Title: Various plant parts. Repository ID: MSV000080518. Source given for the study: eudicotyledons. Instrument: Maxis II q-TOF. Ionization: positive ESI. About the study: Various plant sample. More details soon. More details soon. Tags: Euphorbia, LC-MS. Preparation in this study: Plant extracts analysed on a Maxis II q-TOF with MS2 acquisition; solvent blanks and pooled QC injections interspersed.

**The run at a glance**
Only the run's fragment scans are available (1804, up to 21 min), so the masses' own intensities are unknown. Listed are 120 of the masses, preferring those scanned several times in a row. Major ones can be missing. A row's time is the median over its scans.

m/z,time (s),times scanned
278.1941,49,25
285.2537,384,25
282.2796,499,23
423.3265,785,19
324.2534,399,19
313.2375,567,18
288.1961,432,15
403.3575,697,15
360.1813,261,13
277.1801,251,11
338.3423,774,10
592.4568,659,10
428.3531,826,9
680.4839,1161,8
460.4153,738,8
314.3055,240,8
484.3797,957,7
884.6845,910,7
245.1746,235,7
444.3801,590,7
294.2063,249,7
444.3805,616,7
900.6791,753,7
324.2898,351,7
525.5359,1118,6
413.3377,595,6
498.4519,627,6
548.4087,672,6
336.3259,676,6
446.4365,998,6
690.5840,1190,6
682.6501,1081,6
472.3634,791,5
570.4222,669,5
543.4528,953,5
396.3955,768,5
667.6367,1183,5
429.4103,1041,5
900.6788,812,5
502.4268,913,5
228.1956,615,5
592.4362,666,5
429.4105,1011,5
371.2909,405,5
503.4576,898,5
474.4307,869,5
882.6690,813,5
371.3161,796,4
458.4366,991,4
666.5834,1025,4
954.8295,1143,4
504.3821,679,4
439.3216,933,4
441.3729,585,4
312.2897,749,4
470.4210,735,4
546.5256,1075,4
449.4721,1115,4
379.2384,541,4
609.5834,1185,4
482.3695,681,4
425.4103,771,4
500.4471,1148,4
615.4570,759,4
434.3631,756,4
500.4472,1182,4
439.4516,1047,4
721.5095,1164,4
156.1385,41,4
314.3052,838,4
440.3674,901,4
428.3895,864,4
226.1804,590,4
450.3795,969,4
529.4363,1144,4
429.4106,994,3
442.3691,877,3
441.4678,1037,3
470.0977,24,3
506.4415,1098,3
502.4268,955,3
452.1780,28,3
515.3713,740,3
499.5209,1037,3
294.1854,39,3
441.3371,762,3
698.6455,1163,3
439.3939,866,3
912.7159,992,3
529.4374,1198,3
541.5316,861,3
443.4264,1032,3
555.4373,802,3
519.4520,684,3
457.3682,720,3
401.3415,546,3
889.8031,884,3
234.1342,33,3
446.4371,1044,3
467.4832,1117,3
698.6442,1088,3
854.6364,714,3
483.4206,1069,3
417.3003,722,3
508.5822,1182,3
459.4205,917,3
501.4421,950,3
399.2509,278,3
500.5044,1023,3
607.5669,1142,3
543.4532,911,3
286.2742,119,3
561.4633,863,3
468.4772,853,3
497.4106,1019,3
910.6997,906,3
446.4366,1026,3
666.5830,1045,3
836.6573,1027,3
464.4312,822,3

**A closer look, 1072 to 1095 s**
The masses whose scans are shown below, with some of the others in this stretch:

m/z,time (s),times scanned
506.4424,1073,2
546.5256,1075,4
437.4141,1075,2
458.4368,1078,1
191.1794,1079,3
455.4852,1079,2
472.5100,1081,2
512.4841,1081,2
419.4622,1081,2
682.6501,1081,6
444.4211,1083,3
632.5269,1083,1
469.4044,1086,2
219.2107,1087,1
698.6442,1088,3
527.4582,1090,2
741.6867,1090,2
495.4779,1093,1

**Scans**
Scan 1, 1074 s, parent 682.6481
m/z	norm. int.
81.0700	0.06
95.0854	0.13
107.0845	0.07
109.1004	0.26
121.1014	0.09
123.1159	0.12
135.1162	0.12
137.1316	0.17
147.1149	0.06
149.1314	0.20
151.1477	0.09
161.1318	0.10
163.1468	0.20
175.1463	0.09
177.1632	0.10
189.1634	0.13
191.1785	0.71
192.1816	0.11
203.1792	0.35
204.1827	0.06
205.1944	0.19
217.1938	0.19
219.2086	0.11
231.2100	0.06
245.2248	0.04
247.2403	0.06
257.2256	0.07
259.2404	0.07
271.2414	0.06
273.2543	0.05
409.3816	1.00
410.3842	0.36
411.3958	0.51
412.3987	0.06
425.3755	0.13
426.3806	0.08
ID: C46H84NO2+; most likely C46H80O2 as [M+NH4]+. No structure assigned.
Assigned peaks:
81.0700: C6H9+
95.0854: C7H11+
107.0845: C8H11+
109.1004: C8H13+
151.1477: C11H19+
161.1318: C12H17+
177.1632: C13H21+
189.1634: C14H21+
203.1792: C15H23+
205.1944: C15H25+
217.1938: C16H25+
231.2100: C17H27+
245.2248: C18H29+
247.2403: C18H31+
257.2256: C19H29+
259.2404: C19H31+
271.2414: C20H31+
409.3816: C30H49+
411.3958: C30H51+
425.3755: C30H49O+

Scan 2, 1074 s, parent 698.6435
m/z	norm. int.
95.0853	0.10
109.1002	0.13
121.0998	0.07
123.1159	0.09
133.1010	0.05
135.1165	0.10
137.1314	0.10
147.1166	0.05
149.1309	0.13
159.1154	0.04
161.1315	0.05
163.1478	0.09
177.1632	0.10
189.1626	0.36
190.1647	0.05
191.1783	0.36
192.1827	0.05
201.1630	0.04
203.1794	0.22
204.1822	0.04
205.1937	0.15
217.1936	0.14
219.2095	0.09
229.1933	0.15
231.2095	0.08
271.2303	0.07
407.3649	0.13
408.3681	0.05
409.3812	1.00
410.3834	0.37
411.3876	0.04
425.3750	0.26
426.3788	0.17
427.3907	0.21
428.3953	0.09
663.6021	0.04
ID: C46H84NO3+; most likely C46H80O3 as [M+NH4]+. No structure assigned. Likely class: Prenol lipids.
Assigned peaks:
95.0853: C7H11+
109.1002: C8H13+
133.1010: C10H13+
147.1166: C11H15+
161.1315: C12H17+
177.1632: C13H21+
189.1626: C14H21+
201.1630: C15H21+
203.1794: C15H23+
205.1937: C15H25+
217.1936: C16H25+
219.2095: C16H27+
231.2095: C17H27+
409.3812: C30H49+
425.3750: C30H49O+
427.3907: C30H51O+
Structure candidates for C46H80O3 [M+NH4]+, most likely first:
C=C(C)C1CCC2(C)CCC3(C)C(CCC4C5(C)C(OC(=O)CCCCCCCCCCCCCCC)CC(O)C(C)(C)C5CCC43C)C12 (8%)
C=C(C)C1CCC2(C)C(OC(=O)CCCCCCCCCCCCCCC)CC3(C)C(CCC4C5(C)CCC(O)C(C)(C)C5CCC43C)C12 (4%)
other (88%)

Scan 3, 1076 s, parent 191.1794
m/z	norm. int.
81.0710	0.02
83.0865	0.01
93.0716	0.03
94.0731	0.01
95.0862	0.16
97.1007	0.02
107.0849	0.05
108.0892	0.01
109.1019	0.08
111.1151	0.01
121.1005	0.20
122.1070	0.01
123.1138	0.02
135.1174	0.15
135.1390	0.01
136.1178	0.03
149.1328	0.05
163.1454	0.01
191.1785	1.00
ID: The ion is C14H23+.
Assigned peaks:
95.0862: C7H11+ (C7H12 lost)
97.1007: C7H13+ (C7H10 lost)
107.0849: C8H11+ (C6H12 lost)
109.1019: C8H13+ (C6H10 lost)

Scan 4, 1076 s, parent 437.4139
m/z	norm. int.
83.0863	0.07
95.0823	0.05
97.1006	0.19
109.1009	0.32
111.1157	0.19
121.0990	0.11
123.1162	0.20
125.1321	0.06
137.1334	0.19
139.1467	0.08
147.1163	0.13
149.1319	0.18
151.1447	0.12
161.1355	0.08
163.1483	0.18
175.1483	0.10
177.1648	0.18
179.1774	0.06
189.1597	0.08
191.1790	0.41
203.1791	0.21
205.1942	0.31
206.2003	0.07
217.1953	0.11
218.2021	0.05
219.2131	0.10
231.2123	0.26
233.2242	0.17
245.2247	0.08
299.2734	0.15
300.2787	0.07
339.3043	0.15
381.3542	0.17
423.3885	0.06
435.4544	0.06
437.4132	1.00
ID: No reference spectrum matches. Tentative formulas, best first: C32H53+ 0.52. If C32H53+: assigned product ions: 339.3043 C25H39+, 299.2734 C22H35+, 245.2247 C18H29+, 217.1953 C16H25+, 205.1942 C15H25+, 203.1791 C15H23+, 175.1483 C13H19+, 147.1163 C11H15+, 125.1321 C9H17+, 111.1157 C8H15+, 109.1009 C8H13+, 97.1006 C7H13+, 83.0863 C6H11+.

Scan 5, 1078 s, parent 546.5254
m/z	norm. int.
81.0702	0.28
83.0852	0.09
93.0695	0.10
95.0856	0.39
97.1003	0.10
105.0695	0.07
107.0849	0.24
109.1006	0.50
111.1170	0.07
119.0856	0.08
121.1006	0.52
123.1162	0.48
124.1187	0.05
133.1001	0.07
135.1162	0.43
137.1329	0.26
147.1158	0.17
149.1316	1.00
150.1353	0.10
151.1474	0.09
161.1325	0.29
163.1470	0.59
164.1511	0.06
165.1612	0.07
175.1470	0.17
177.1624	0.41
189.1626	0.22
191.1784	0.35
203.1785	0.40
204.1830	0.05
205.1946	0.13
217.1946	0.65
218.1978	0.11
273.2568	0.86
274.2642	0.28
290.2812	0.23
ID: C36H68NO2+; most likely C36H64O2 as [M+NH4]+. No structure assigned.
Assigned peaks:
81.0702: C6H9+
83.0852: C6H11+
93.0695: C7H9+
95.0856: C7H11+
97.1003: C7H13+
105.0695: C8H9+
107.0849: C8H11+
109.1006: C8H13+
111.1170: C8H15+
119.0856: C9H11+
133.1001: C10H13+
147.1158: C11H15+
151.1474: C11H19+
161.1325: C12H17+
175.1470: C13H19+
189.1626: C14H21+
203.1785: C15H23+
205.1946: C15H25+
217.1946: C16H25+
273.2568: C20H33+
274.2642: C20H34+•

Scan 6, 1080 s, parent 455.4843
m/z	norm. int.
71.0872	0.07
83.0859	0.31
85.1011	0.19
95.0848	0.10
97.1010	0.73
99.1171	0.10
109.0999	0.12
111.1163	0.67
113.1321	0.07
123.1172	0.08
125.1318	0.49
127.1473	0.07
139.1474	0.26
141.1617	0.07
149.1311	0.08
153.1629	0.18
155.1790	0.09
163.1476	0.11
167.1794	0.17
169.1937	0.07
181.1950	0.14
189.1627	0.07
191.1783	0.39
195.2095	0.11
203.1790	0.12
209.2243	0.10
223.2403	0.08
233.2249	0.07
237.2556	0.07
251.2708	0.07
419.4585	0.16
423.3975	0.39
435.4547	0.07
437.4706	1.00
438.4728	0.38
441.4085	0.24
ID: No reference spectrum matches. Tentative formulas, best first: C30H63O2+ 0.86. The first would be C30H62O2 as [M+H]+. If C30H63O2+: fragment formulas: 437.4706 C30H61O+, 419.4585 C30H59+, 195.2095 C14H27+, 181.1950 C13H25+, 167.1794 C12H23+, 155.1790 C11H23+, 153.1629 C11H21+, 139.1474 C10H19+, 127.1473 C9H19+, 125.1318 C9H17+, 113.1321 C8H17+, 111.1163 C8H15+, 99.1171 C7H15+, 97.1010 C7H13+, 95.0848 C7H11+, 85.1011 C6H13+, 83.0859 C6H11+.

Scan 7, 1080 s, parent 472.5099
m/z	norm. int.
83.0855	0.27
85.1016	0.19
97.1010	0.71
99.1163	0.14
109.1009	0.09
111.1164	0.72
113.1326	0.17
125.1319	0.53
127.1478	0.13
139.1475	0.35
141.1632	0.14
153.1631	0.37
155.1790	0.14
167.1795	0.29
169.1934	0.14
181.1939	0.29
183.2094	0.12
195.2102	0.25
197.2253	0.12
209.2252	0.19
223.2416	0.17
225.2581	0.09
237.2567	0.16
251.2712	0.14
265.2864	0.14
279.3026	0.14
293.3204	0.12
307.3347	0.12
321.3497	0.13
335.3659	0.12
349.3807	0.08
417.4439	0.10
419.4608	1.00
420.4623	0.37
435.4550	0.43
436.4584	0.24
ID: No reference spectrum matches. No formula scored well. By mass alone: 167.1795 C12H23+, 155.1790 C11H23+, 153.1631 C11H21+, 141.1632 C10H21+, 139.1475 C10H19+, 127.1478 C9H19+, 125.1319 C9H17+, 113.1326 C8H17+, 111.1164 C8H15+, 109.1009 C8H13+, 99.1163 C7H15+, 97.1010 C7H13+, 85.1016 C6H13+, 83.0855 C6H11+.

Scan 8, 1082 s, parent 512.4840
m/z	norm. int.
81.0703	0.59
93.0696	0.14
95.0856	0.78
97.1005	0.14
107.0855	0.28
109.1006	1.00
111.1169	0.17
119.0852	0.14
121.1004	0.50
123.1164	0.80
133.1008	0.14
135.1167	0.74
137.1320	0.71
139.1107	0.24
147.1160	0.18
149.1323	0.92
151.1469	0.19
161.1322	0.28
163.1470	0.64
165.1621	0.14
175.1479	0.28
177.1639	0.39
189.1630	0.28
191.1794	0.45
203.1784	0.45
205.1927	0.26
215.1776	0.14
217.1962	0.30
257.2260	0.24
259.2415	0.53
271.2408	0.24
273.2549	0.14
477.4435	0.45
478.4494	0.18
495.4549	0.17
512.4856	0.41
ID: C35H62NO+; most likely C35H58O as [M+NH4]+. No structure assigned.
Assigned peaks:
81.0703: C6H9+
93.0696: C7H9+
95.0856: C7H11+
97.1005: C7H13+
107.0855: C8H11+
109.1006: C8H13+
111.1169: C8H15+
119.0852: C9H11+
133.1008: C10H13+
139.1107: C9H15O+
147.1160: C11H15+
151.1469: C11H19+
161.1322: C12H17+
175.1479: C13H19+
177.1639: C13H21+
189.1630: C14H21+
203.1784: C15H23+
257.2260: C19H29+
259.2415: C19H31+
271.2408: C20H31+
477.4435: C35H57+ (H2O + NH3 lost)
495.4549: C35H59O+ (NH3 lost)
512.4856: precursor

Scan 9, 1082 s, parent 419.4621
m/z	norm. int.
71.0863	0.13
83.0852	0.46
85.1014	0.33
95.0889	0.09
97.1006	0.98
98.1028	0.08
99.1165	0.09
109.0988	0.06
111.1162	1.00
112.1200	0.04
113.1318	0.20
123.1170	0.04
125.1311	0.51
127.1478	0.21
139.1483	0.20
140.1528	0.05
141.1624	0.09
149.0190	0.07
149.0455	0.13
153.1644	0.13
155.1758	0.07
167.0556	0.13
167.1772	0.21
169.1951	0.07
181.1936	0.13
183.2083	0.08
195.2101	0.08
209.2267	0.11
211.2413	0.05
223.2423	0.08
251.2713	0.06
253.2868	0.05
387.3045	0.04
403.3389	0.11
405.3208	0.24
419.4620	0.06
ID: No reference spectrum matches. No formula scored well. By mass alone: 169.1951 C12H25+, 153.1644 C11H21+, 139.1483 C10H19+, 127.1478 C9H19+, 113.1318 C8H17+, 111.1162 C8H15+, 99.1165 C7H15+, 97.1006 C7H13+, 85.1014 C6H13+, 83.0852 C6H11+, 71.0863 C5H11+.

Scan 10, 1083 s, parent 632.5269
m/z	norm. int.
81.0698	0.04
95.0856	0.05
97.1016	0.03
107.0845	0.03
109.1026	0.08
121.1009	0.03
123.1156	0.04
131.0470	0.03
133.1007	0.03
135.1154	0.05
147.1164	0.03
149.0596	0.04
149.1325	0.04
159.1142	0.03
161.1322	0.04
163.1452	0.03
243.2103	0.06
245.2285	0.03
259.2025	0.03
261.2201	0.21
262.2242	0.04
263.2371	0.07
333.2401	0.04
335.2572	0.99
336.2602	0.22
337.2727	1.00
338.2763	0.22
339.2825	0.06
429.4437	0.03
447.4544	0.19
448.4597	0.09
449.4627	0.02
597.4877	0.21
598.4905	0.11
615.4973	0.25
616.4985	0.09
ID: Level 3: DG 18:2_18:3 | C39H66O5 | [M+NH4]+. Chain lengths come from the fragments; sn-positions and double-bond positions are open.
Assigned peaks:
81.0698: C6H9+
95.0856: C7H11+
149.0596: C9H9O2+
161.1322: C12H17+
243.2103: C18H27+
261.2201: C18H29O+
263.2371: C18H31O+
333.2401: C21H33O3+
335.2572: C21H35O3+
337.2727: C21H37O3+
447.4544: C31H59O+
597.4877: C39H65O4+ (H2O + NH3 lost)
615.4973: C39H67O5+ (NH3 lost)

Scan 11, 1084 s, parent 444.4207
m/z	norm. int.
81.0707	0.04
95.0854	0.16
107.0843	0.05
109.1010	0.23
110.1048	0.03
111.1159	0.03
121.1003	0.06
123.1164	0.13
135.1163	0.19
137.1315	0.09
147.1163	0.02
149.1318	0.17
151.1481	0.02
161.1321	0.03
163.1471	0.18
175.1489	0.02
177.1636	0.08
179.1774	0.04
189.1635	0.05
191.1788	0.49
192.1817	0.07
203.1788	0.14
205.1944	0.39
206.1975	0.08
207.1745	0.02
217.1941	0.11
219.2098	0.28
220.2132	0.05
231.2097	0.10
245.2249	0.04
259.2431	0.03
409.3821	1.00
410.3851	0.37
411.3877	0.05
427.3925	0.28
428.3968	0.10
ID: C30H54NO+; most likely C30H50O as [M+NH4]+. No structure assigned.
Assigned peaks:
95.0854: C7H11+
109.1010: C8H13+
177.1636: C13H21+
189.1635: C14H21+
203.1788: C15H23+
205.1944: C15H25+
217.1941: C16H25+
219.2098: C16H27+
231.2097: C17H27+
409.3821: C30H49+ (H2O + NH3 lost)
427.3925: C30H51O+ (NH3 lost)
Structure candidates for C30H50O [M+NH4]+, most likely first:
beta-amyrin, CC1(C)CCC2(C)CCC3(C)C(=CCC4C5(C)CCC(O)C(C)(C)C5CCC43C)C2C1 (22%)
CC(C)C1=C2CCC3(C)C(CCC4C5(C)CCC(O)C(C)(C)C5CCC43C)C2(C)CC1 (4%)
other (74%)

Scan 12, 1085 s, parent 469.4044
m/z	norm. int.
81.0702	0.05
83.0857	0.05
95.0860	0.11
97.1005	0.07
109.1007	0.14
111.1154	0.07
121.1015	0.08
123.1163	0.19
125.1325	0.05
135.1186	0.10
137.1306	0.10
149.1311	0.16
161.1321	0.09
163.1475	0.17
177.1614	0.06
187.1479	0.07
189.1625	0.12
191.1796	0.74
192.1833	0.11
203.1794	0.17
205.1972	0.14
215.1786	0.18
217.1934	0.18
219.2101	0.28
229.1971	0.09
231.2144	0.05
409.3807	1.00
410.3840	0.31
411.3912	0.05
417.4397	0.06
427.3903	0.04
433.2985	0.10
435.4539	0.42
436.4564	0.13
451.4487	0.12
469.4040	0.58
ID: C32H53O2+; most likely C32H52O2 as [M+H]+. No structure assigned.
Assigned peaks:
81.0702: C6H9+
83.0857: C6H11+
95.0860: C7H11+
97.1005: C7H13+
109.1007: C8H13+
125.1325: C9H17+
161.1321: C12H17+
187.1479: C14H19+
189.1625: C14H21+
203.1794: C15H23+
215.1786: C16H23+
219.2101: C16H27+
409.3807: C30H49+ (C2H4O2 lost)
427.3903: C30H51O+ (C2H2O lost)
469.4040: precursor
Structure candidates for C32H52O2 [M+H]+, most likely first:
beta-amyrin acetate, CC(=O)OC1CCC2(C)C(CCC3(C)C2CC=C2C4CC(C)(C)CCC4(C)CCC23C)C1(C)C (7%)
CC(=O)OC1CCC2(C)C(CCC3(C)C2CC=C2C4C(C)C(C)CCC4(C)CCC23C)C1(C)C (7%)
other (86%)

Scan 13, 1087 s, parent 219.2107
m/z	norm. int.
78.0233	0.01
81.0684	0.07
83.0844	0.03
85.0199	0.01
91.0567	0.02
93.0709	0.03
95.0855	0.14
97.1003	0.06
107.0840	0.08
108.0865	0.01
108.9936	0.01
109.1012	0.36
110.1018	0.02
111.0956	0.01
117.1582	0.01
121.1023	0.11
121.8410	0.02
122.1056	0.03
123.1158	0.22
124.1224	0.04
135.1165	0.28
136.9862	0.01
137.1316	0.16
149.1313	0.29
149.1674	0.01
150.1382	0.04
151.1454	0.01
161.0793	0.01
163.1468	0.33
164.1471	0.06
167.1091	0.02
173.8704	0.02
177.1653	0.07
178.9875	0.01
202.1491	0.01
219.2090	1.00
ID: The ion is C16H27+.
Assigned peaks:
83.0844: C6H11+
95.0855: C7H11+
97.1003: C7H13+
109.1012: C8H13+
219.2090: precursor

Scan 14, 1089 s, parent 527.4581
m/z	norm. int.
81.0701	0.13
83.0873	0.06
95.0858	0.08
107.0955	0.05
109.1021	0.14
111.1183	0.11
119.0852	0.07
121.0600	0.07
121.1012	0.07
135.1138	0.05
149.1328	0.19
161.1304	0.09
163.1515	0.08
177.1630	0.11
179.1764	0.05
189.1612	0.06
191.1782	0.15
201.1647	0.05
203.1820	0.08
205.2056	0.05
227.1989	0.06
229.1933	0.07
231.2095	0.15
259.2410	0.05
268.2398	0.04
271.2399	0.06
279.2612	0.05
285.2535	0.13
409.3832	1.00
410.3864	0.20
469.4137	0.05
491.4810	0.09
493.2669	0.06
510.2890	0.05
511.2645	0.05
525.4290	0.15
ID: Best ion formula, uncertain: C34H59N2O2+. This ion alone may not settle the call.
Assigned peaks:
81.0701: C6H9+
95.0858: C7H11+
119.0852: C9H11+
177.1630: C13H21+
227.1989: C14H27O2+
231.2095: C17H27+
259.2410: C19H31+
285.2535: C16H33N2O2+
409.3832: C30H49+
469.4137: C31H53N2O+ (C3H6O lost)

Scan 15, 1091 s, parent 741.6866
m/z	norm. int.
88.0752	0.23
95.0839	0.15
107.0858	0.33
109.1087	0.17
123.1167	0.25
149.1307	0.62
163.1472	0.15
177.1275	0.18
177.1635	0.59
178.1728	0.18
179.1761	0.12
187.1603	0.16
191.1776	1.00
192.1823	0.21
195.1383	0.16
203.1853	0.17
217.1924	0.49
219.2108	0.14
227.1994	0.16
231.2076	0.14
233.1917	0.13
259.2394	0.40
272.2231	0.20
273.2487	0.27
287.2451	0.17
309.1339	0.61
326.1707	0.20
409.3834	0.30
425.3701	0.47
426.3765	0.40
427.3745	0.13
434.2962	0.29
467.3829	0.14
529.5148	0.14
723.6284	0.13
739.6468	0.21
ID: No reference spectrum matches. No formula scored well. By mass alone: 107.0858 C8H11+, 88.0752 C4H10NO+.

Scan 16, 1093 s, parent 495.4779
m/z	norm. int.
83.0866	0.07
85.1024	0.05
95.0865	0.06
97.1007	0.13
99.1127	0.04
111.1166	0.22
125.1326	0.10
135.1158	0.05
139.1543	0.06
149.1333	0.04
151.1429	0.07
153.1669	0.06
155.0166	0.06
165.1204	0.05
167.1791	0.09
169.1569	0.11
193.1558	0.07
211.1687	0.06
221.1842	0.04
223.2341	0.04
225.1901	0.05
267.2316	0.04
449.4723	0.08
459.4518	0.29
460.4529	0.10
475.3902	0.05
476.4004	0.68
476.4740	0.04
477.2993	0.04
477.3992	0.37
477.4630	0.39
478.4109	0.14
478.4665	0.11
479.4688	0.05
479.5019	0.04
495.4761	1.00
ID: Best ion formula, uncertain: C32H63O3+.

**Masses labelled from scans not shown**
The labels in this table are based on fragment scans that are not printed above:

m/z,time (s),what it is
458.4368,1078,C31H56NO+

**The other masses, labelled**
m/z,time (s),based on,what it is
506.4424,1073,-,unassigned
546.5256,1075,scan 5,probably C36H64O2 [M+NH4]+
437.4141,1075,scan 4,unassigned
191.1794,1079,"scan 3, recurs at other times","C14H23+ (perhaps background, or a peak's tail)"
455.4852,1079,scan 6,unassigned
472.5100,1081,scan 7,unassigned
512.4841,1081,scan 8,probably C35H58O [M+NH4]+
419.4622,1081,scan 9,unassigned
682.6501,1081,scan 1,probably C46H80O2 [M+NH4]+
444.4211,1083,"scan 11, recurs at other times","probably C30H50O [M+NH4]+ (perhaps background, or a peak's tail)"
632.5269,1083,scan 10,"DG 18:2_18:3, C39H66O5 [M+NH4]+"
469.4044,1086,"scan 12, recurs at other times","probably C32H52O2 [M+H]+ (perhaps background, or a peak's tail)"
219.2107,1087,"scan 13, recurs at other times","C16H27+ (perhaps background, or a peak's tail)"
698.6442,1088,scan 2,probably C46H80O3 [M+NH4]+
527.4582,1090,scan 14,tentatively C34H59N2O2+
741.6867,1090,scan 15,unassigned
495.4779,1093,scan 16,tentatively C32H63O3+